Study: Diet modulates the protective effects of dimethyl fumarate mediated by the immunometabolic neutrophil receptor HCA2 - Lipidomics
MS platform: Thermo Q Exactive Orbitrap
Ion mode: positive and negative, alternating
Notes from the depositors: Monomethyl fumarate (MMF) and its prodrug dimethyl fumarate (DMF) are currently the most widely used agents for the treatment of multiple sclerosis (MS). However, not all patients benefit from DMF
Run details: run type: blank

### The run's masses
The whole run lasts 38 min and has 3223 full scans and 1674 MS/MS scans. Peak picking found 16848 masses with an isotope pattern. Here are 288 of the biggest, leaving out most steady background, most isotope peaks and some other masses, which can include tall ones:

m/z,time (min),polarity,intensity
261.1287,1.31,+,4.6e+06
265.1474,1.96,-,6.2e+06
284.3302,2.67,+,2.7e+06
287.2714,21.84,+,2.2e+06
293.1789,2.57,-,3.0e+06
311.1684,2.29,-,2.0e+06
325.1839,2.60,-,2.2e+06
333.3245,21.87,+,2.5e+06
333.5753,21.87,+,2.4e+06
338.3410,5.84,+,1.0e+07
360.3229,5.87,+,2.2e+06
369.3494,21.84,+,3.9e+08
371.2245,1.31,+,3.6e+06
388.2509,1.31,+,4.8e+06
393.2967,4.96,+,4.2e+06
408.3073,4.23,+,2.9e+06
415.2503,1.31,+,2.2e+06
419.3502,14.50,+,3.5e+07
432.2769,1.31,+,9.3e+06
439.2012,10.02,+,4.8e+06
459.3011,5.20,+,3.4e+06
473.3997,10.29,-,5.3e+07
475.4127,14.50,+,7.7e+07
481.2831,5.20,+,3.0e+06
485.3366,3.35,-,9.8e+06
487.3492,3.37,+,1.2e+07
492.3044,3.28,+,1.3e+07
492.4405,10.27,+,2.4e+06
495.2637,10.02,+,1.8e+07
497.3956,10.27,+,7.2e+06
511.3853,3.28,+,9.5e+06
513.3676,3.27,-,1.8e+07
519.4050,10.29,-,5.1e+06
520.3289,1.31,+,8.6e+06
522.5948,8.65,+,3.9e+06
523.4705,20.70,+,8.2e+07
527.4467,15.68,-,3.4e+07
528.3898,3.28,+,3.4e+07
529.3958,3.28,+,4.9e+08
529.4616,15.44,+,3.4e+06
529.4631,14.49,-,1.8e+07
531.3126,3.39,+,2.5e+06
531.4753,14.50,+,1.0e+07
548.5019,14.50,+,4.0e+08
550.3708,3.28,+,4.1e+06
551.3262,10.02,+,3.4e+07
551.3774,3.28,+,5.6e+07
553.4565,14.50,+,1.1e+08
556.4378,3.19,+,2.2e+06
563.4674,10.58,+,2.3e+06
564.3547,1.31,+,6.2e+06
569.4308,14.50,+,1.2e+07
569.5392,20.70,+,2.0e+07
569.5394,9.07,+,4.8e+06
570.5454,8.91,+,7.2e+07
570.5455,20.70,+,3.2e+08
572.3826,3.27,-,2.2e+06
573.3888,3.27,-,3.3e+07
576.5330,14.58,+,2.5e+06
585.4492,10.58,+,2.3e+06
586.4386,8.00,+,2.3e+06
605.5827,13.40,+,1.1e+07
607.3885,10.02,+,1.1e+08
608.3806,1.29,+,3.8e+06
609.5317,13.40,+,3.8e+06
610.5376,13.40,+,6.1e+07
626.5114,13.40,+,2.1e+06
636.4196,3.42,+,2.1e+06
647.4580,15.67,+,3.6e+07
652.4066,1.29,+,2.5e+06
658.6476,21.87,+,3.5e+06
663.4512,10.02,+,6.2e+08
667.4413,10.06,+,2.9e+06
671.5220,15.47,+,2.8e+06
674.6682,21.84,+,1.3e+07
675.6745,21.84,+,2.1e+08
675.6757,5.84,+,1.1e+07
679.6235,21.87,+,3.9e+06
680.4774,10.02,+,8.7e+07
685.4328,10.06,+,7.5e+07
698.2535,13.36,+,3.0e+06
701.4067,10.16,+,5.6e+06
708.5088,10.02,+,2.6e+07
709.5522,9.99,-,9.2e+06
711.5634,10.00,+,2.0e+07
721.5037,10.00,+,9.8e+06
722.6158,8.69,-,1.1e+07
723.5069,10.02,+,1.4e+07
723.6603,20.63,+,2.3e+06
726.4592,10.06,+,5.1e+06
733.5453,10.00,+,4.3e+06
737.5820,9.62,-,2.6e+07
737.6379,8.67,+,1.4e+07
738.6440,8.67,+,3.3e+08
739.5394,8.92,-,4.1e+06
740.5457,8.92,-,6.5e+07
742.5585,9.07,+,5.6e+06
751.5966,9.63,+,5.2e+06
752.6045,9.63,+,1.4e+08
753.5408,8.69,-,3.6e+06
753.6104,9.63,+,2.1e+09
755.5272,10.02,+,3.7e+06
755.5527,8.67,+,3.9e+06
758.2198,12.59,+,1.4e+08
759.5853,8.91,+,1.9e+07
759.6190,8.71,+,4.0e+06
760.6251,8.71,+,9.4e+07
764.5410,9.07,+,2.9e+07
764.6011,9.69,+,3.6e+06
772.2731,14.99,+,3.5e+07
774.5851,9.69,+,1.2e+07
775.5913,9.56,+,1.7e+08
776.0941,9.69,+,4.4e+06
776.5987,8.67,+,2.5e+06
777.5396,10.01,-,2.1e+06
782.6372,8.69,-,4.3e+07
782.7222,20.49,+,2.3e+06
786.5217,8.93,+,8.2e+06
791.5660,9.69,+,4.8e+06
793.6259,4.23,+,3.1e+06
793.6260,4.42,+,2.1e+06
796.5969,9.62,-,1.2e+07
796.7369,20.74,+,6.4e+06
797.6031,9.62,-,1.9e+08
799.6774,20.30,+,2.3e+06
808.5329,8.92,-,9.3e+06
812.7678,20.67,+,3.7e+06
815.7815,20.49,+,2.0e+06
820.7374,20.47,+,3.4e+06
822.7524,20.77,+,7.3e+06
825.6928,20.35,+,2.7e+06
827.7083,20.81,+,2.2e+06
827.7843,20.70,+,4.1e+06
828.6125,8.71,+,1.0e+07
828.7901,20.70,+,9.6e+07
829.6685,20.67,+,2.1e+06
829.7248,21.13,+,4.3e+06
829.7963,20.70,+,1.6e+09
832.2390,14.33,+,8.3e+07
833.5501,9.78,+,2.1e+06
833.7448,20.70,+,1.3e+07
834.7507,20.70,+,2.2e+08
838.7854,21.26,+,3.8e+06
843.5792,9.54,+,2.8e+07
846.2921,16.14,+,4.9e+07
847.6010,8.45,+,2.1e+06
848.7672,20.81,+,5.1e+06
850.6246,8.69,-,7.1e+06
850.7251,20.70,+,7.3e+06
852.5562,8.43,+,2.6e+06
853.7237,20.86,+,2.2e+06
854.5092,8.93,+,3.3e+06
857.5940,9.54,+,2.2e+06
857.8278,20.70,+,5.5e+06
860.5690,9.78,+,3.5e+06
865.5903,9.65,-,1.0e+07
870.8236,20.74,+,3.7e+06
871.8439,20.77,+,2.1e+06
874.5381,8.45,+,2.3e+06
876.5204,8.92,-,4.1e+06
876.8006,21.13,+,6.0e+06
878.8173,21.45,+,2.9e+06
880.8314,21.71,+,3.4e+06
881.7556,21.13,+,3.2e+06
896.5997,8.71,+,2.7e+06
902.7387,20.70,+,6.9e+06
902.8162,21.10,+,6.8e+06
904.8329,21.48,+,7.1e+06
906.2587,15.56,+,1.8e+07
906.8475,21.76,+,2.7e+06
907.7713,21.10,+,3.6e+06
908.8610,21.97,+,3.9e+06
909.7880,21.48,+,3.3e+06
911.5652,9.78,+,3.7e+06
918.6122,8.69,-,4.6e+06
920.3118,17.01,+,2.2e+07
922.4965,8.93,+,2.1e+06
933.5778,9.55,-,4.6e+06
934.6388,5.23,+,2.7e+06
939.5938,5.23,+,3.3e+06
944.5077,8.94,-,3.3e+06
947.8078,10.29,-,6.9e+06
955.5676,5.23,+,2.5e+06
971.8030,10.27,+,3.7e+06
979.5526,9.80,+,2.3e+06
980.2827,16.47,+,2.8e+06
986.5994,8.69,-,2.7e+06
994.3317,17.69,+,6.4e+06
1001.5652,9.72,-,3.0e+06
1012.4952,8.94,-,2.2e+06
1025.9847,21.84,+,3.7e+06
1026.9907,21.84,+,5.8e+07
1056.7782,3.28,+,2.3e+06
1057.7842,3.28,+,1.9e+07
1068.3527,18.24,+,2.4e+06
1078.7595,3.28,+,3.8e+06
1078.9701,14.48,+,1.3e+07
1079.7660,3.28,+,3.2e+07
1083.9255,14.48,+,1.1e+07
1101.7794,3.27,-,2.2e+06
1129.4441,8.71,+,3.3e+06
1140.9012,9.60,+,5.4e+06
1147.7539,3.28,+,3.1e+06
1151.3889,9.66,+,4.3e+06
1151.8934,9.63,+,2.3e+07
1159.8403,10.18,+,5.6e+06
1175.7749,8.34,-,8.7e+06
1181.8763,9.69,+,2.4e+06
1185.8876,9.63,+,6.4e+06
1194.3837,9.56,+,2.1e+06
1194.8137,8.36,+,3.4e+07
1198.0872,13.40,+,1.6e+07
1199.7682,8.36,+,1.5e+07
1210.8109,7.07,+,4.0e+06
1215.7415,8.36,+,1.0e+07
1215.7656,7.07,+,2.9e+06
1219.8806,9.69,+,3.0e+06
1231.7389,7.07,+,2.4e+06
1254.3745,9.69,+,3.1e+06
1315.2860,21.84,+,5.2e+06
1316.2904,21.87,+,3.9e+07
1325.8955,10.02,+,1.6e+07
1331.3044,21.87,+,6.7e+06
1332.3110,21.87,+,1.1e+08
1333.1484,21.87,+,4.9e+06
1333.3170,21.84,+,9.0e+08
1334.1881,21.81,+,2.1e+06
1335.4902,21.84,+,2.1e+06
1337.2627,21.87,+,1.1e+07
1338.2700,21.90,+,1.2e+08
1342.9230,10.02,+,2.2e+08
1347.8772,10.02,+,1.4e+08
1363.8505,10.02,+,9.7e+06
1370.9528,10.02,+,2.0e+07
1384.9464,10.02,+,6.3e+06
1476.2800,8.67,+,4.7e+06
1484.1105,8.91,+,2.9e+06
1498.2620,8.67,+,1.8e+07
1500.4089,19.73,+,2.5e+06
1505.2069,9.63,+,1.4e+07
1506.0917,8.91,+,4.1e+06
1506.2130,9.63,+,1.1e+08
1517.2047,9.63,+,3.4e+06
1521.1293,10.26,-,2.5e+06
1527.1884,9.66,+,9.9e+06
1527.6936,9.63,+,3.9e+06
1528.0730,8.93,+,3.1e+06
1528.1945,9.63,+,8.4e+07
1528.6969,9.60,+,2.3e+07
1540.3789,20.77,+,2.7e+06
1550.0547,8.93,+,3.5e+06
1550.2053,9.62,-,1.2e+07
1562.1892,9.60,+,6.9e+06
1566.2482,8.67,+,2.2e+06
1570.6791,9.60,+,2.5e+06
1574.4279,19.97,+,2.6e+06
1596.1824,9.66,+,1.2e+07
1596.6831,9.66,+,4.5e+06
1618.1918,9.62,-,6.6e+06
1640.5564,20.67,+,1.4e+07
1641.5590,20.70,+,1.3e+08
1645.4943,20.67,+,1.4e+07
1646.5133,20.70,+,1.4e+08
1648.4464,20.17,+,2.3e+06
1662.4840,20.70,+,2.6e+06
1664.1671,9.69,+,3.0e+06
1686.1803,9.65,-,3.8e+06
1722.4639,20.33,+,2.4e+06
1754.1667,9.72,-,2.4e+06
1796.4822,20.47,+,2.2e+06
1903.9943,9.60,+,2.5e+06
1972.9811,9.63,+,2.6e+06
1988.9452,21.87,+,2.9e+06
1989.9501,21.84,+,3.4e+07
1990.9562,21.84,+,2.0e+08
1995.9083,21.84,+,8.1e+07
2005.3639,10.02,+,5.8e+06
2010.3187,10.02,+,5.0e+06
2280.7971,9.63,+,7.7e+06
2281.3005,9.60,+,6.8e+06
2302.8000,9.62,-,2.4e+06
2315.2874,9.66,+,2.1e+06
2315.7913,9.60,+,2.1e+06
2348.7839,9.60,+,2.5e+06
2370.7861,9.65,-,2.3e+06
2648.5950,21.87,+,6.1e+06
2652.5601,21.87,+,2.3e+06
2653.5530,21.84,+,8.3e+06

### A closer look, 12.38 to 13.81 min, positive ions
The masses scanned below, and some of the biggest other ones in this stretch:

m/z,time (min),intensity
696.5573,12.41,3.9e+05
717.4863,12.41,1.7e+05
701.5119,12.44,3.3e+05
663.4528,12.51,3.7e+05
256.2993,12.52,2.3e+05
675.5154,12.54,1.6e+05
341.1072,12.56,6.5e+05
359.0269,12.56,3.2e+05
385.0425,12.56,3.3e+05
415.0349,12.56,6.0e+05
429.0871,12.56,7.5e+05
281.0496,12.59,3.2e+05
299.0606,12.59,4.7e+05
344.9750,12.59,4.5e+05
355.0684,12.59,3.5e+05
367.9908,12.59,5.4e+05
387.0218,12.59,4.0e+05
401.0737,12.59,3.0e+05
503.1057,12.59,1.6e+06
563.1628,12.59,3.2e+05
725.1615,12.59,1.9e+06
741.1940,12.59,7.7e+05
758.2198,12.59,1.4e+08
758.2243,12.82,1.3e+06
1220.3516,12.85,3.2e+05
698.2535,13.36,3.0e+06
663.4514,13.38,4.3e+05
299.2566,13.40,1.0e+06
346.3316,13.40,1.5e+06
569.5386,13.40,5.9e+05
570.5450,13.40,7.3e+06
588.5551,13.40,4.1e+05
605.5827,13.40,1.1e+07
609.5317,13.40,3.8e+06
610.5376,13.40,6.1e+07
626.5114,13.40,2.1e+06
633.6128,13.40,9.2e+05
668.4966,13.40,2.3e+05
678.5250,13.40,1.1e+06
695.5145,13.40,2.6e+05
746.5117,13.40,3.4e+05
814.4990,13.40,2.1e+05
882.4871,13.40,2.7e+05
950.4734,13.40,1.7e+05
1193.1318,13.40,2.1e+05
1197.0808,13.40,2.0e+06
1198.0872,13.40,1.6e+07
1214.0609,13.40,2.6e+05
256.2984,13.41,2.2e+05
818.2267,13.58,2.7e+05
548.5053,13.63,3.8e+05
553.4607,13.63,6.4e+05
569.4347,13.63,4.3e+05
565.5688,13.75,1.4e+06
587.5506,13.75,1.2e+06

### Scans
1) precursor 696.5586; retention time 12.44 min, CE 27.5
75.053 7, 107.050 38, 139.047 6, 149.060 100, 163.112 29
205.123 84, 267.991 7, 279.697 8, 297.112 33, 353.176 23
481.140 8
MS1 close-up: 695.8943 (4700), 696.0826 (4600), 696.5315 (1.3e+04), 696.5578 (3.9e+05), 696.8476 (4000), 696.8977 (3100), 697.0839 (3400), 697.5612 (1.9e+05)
Ranked ion formulas (unconfirmed): C44H74NO5+ 0.26.

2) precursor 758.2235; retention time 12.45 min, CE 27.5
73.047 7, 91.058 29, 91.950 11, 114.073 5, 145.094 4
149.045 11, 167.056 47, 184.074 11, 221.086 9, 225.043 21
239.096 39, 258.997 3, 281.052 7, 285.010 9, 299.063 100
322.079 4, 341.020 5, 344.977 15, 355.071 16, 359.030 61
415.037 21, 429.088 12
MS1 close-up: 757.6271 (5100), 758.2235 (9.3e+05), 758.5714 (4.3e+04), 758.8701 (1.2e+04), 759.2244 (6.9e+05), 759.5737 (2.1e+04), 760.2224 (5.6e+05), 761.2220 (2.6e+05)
Reads as siloxane background ion.

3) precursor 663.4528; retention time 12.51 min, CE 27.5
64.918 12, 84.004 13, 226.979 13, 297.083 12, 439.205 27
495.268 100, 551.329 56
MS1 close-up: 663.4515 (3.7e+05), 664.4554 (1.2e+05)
[M+H]+ of C42H63O4P; probably Tris(2,4-di-tert-butylphenyl)phosphate, CC(C)(C)c1ccc(OP(=O)(Oc2ccc(C(C)(C)C)cc2C(C)(C)C)Oc2ccc(C(C)(C)C)cc2C(C)(C)C)c(C(C)(C)C)c1 or a near isomer. Class: Organic phosphoric acids and derivatives.
Candidates for C42H63O4P [M+H]+, with the chance of each:
  Tris(2,4-di-tert-butylphenyl)phosphate, CC(C)(C)c1ccc(OP(=O)(Oc2ccc(C(C)(C)C)cc2C(C)(C)C)Oc2ccc(C(C)(C)C)cc2C(C)(C)C)c(C(C)(C)C)c1 (0.38)
  tris(3,5-ditert-butylphenyl) phosphate, CC(C)(C)c1cc(OP(=O)(Oc2cc(C(C)(C)C)cc(C(C)(C)C)c2)Oc2cc(C(C)(C)C)cc(C(C)(C)C)c2)cc(C(C)(C)C)c1 (0.04)
  something else (0.58)
Fragment ions:
  551.329 C34H48O4P+
  495.268 C30H40O4P+
  439.205 C26H32O4P+

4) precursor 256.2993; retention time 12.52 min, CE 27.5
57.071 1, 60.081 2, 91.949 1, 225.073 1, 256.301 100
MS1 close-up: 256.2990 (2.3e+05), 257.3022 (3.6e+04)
[M]+ of C17H38N; probably Trimethyltetradecylammonium, CCCCCCCCCCCCCC[N+](C)(C)C or a near isomer. Class: Organonitrogen compounds.
Fragment ions:
  256.301 precursor
  60.081 C3H10N+
  57.071 C4H9+

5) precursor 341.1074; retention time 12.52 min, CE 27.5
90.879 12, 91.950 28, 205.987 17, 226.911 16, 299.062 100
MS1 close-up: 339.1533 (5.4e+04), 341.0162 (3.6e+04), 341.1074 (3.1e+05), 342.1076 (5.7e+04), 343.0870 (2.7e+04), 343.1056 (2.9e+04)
Ion formula probably C12H21O11+.
Fragment ions:
  299.062 C9H15O11+ loss of C3H6

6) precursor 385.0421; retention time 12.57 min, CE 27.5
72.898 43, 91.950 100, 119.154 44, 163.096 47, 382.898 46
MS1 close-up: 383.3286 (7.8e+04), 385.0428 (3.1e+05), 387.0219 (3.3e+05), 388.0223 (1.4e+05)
Reads as inorganic or metal-containing ion.

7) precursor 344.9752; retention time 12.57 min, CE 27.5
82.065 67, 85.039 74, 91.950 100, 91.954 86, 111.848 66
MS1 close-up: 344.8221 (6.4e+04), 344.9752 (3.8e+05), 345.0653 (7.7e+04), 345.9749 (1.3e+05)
Reads as inorganic or metal-containing ion.

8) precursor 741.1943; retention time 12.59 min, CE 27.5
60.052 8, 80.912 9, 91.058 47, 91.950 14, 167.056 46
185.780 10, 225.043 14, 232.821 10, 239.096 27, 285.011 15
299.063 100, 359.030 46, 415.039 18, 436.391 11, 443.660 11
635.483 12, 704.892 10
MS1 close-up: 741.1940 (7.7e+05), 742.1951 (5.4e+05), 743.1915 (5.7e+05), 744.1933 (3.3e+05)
Reads as siloxane background ion.

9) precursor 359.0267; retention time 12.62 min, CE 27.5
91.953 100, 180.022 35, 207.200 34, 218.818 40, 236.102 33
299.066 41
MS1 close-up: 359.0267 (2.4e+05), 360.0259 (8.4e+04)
Ion formula probably C24H8O2P+. May be an in-source fragment. Some main peaks are unassigned, so the spectrum may be mixed.

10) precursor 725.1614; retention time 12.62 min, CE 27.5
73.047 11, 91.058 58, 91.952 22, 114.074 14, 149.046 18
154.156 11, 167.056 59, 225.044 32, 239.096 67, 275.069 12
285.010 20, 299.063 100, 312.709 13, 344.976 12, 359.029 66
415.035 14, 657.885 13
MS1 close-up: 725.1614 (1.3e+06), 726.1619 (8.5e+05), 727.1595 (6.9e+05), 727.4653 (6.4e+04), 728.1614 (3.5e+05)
Reads as siloxane background ion.

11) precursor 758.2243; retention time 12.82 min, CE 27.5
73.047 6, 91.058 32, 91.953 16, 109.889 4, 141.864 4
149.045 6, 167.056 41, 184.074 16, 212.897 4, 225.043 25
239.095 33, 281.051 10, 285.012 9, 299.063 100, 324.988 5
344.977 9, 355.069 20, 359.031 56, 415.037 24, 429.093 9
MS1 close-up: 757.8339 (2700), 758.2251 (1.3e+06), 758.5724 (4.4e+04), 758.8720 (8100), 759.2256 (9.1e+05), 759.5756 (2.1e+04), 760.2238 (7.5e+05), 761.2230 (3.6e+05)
Reads as siloxane background ion.

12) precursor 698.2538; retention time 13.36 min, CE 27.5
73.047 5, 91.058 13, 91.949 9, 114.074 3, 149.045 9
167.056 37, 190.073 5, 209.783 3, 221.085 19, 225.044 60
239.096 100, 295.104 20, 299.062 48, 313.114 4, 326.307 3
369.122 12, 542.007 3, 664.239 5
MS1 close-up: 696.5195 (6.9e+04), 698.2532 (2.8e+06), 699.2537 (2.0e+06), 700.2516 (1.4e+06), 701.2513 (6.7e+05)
Reads as siloxane background ion.

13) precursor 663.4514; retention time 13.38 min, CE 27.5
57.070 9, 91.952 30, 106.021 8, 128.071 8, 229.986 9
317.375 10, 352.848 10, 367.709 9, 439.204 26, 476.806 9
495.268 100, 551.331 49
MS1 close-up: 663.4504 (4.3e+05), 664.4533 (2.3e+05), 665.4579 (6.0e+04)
[M+H]+ of C42H63O4P, probably Tris(2,4-di-tert-butylphenyl)phosphate, CC(C)(C)c1ccc(OP(=O)(Oc2ccc(C(C)(C)C)cc2C(C)(C)C)Oc2ccc(C(C)(C)C)cc2C(C)(C)C)c(C(C)(C)C)c1. A better scan would help confirm this.
Candidates for C42H63O4P [M+H]+, with the chance of each:
  Tris(2,4-di-tert-butylphenyl)phosphate, CC(C)(C)c1ccc(OP(=O)(Oc2ccc(C(C)(C)C)cc2C(C)(C)C)Oc2ccc(C(C)(C)C)cc2C(C)(C)C)c(C(C)(C)C)c1 (0.71)
  tris(3,5-ditert-butylphenyl) phosphate, CC(C)(C)c1cc(OP(=O)(Oc2cc(C(C)(C)C)cc(C(C)(C)C)c2)Oc2cc(C(C)(C)C)cc(C(C)(C)C)c2)cc(C(C)(C)C)c1 (0.04)
  something else (0.25)
Fragment ions:
  551.331 C34H48O4P+
  495.268 C30H40O4P+
  439.204 C26H32O4P+
  57.070 C4H9+ from *C(C)(C)C

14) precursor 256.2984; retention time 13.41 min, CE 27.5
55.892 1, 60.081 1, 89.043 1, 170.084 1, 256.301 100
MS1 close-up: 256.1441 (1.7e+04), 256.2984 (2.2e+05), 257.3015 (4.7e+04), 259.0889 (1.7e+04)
Ion formula probably C17H38N+.

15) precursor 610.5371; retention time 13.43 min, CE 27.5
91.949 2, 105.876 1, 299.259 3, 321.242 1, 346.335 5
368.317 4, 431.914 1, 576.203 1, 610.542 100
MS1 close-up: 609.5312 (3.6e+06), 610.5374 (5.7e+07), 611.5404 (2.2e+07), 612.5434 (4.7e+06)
Ranked ion formulas (unconfirmed): C37H72NO5+ 0.48.

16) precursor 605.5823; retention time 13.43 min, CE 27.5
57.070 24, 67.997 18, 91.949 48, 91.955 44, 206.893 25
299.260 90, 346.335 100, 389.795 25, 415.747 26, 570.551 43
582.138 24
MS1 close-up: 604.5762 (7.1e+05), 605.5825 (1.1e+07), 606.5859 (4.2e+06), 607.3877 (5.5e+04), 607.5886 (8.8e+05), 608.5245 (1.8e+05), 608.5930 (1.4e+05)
Mass differences fit H2O + NH3 to 570.551.

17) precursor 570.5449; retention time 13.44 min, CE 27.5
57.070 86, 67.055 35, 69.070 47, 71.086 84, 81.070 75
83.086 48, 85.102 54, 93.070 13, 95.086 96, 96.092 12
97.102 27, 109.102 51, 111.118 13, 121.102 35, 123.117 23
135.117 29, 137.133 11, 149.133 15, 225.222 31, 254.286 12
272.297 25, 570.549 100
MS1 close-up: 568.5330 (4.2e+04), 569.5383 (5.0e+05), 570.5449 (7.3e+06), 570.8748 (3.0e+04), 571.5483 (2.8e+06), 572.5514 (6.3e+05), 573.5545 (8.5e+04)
Ranked ion formulas (unconfirmed): C35H72NO4+ 0.88. If C35H72NO4+: peaks explained: 272.297 C17H38NO+, 254.286 C17H36N+, 225.222 C15H29O+, 149.133 C11H17+, 137.133 C10H17+, 135.117 C10H15+, 123.117 C9H15+, 121.102 C9H13+, 111.118 C8H15+, 109.102 C8H13+, 97.102 C7H13+, 95.086 C7H11+, 93.070 C7H9+, 85.102 C6H13+, 83.086 C6H11+, 81.070 C6H9+, 71.086 C5H11+, 69.070 C5H9+, 67.055 C5H7+, 57.070 C4H9+.

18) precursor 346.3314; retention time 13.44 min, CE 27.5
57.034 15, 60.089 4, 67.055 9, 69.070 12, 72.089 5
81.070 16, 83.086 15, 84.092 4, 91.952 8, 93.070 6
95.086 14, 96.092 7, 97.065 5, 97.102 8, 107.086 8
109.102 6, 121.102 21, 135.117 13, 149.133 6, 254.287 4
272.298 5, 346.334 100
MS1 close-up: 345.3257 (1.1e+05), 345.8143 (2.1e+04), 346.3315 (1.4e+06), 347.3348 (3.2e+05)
Ranked ion formulas (unconfirmed): C20H44NO3+ 0.60. If C20H44NO3+: assigned ions: 254.287 C17H36N+, 149.133 C11H17+, 135.117 C10H15+, 121.102 C9H13+, 109.102 C8H13+, 107.086 C8H11+, 97.102 C7H13+, 97.065 C6H9O+, 95.086 C7H11+, 93.070 C7H9+, 83.086 C6H11+, 81.070 C6H9+, 69.070 C5H9+, 67.055 C5H7+, 57.034 C3H5O+.

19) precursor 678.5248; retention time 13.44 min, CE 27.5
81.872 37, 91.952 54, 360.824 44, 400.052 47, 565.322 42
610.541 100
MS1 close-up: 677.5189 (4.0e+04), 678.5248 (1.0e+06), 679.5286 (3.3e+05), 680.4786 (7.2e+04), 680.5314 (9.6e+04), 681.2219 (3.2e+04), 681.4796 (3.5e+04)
Reads as inorganic or metal-containing ion.

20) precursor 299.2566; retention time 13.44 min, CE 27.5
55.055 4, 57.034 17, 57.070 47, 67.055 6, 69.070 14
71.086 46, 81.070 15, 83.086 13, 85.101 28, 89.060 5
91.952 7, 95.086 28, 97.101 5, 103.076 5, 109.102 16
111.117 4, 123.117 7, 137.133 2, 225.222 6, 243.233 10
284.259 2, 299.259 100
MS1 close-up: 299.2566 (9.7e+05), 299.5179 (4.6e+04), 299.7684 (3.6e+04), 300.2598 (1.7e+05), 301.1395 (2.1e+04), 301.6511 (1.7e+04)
The ion is C18H35O3+. Class: Glycerolipids.
Fragment ions:
  299.259 precursor
  243.233 C15H31O2+ loss of C3H4O
  225.222 C15H29O+ loss of C3H6O2
  137.133 C10H17+
  123.117 C9H15+
  111.117 C8H15+
  109.102 C8H13+
  103.076 C5H11O2+
  97.101 C7H13+
  95.086 C7H11+
  85.101 C6H13+
  83.086 C6H11+
  81.070 C6H9+
  71.086 C5H11+
  69.070 C5H9+
  67.055 C5H7+
  57.070 C4H9+
  57.034 C3H5O+
  55.055 C4H7+

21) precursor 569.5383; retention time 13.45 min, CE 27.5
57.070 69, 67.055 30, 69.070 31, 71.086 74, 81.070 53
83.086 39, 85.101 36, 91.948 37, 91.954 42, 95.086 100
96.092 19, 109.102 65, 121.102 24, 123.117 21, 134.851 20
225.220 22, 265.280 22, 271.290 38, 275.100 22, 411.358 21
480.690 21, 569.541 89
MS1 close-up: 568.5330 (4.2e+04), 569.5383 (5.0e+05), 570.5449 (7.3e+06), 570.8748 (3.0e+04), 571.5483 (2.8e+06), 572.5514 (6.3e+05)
Unassigned.

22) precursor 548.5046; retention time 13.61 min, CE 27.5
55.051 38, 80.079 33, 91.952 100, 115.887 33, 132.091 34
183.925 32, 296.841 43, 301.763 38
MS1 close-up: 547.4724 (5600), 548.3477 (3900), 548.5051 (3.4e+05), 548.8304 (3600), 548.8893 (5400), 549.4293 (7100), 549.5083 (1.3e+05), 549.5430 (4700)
Reads as inorganic or metal-containing ion.

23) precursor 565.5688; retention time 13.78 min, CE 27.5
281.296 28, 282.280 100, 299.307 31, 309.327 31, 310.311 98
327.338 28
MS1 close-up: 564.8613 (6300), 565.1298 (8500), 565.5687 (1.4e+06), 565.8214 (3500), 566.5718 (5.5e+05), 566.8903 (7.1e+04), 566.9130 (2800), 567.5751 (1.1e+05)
[M+H]+ of C36H72N2O2; probably N-[2-(hexadecanoylamino)ethyl]octadecanamide, CCCCCCCCCCCCCCCCCC(=O)NCCNC(=O)CCCCCCCCCCCCCCC or a near isomer. Class: Fatty Acyls.
Fragment ions:
  327.338 C20H43N2O+
  310.311 C20H40NO+
  309.327 C20H41N2+
  299.307 C18H39N2O+
  282.280 C18H36NO+
  281.296 C18H37N2+

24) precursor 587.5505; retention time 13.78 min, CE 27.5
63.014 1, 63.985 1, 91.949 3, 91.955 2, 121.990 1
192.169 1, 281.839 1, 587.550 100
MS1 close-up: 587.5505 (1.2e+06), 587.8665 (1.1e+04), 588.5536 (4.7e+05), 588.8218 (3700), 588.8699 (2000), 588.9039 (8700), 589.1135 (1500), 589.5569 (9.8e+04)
Comes out with scan 23, and the two masses fit one molecule, C36H72N2O2, as [M+H]+ there and [M+Na]+ here. The ion is then C36H72N2NaO2+.

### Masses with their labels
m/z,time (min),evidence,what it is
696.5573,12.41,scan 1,unknown
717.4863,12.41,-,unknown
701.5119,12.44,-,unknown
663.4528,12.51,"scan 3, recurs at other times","likely Tris(2,4-di-tert-butylphenyl)phosphate or an isomer, C42H63O4P [M+H]+, usually a lab contaminant (perhaps background, or a peak's tail)"
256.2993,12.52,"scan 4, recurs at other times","likely Trimethyltetradecylammonium or an isomer, C17H38N [M]+, usually a lab contaminant (perhaps background, or a peak's tail)"
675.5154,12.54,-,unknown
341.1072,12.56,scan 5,tentatively C12H21O11+
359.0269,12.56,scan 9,tentatively C24H8O2P+ (the spectrum may be mixed)
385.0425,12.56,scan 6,probably an inorganic or metal-containing ion
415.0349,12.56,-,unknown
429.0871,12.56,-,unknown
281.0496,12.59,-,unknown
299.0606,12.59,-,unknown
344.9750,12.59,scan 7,probably an inorganic or metal-containing ion
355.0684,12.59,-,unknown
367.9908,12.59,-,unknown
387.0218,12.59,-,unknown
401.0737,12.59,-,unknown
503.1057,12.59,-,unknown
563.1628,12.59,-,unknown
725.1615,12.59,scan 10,probably a siloxane background ion
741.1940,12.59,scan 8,probably a siloxane background ion
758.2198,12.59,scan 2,probably a siloxane background ion
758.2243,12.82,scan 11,probably a siloxane background ion
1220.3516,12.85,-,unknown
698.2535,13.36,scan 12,probably a siloxane background ion
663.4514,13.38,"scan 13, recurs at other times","likely Tris(2,4-di-tert-butylphenyl)phosphate, C42H63O4P [M+H]+, usually a lab contaminant (perhaps background, or a peak's tail)"
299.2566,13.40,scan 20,C18H35O3+
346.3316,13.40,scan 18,unknown
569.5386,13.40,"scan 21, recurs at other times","unknown (perhaps background, or a peak's tail)"
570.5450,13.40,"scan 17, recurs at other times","unknown (perhaps background, or a peak's tail)"
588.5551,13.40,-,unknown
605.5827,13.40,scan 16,unknown
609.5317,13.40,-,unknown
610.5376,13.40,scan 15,unknown
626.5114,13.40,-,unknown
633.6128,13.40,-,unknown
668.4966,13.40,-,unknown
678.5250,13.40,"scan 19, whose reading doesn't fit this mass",unknown
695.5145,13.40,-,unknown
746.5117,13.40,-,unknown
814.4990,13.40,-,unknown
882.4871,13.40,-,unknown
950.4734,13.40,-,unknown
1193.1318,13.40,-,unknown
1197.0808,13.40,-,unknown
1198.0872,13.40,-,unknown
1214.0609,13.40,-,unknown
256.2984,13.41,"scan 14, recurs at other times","tentatively C17H38N+ (perhaps background, or a peak's tail)"
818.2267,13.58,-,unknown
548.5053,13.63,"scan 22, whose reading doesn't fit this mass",unknown
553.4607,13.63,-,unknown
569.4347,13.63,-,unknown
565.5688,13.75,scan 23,"likely N-[2-(hexadecanoylamino)ethyl]octadecanamide or an isomer, C36H72N2O2 [M+H]+, usually a lab contaminant"
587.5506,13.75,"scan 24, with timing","probably [M+Na]+ of the molecule that gives 565.5688 (likely N-[2-(hexadecanoylamino)ethyl]octadecanamide or an isomer), usually a lab contaminant"

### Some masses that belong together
- At 13.75 min, 2 masses probably come from one molecule, likely N-[2-(hexadecanoylamino)ethyl]octadecanamide or an isomer (C36H72N2O2), usually a lab contaminant: 565.5688 [M+H]+ and 587.5506 [M+Na]+.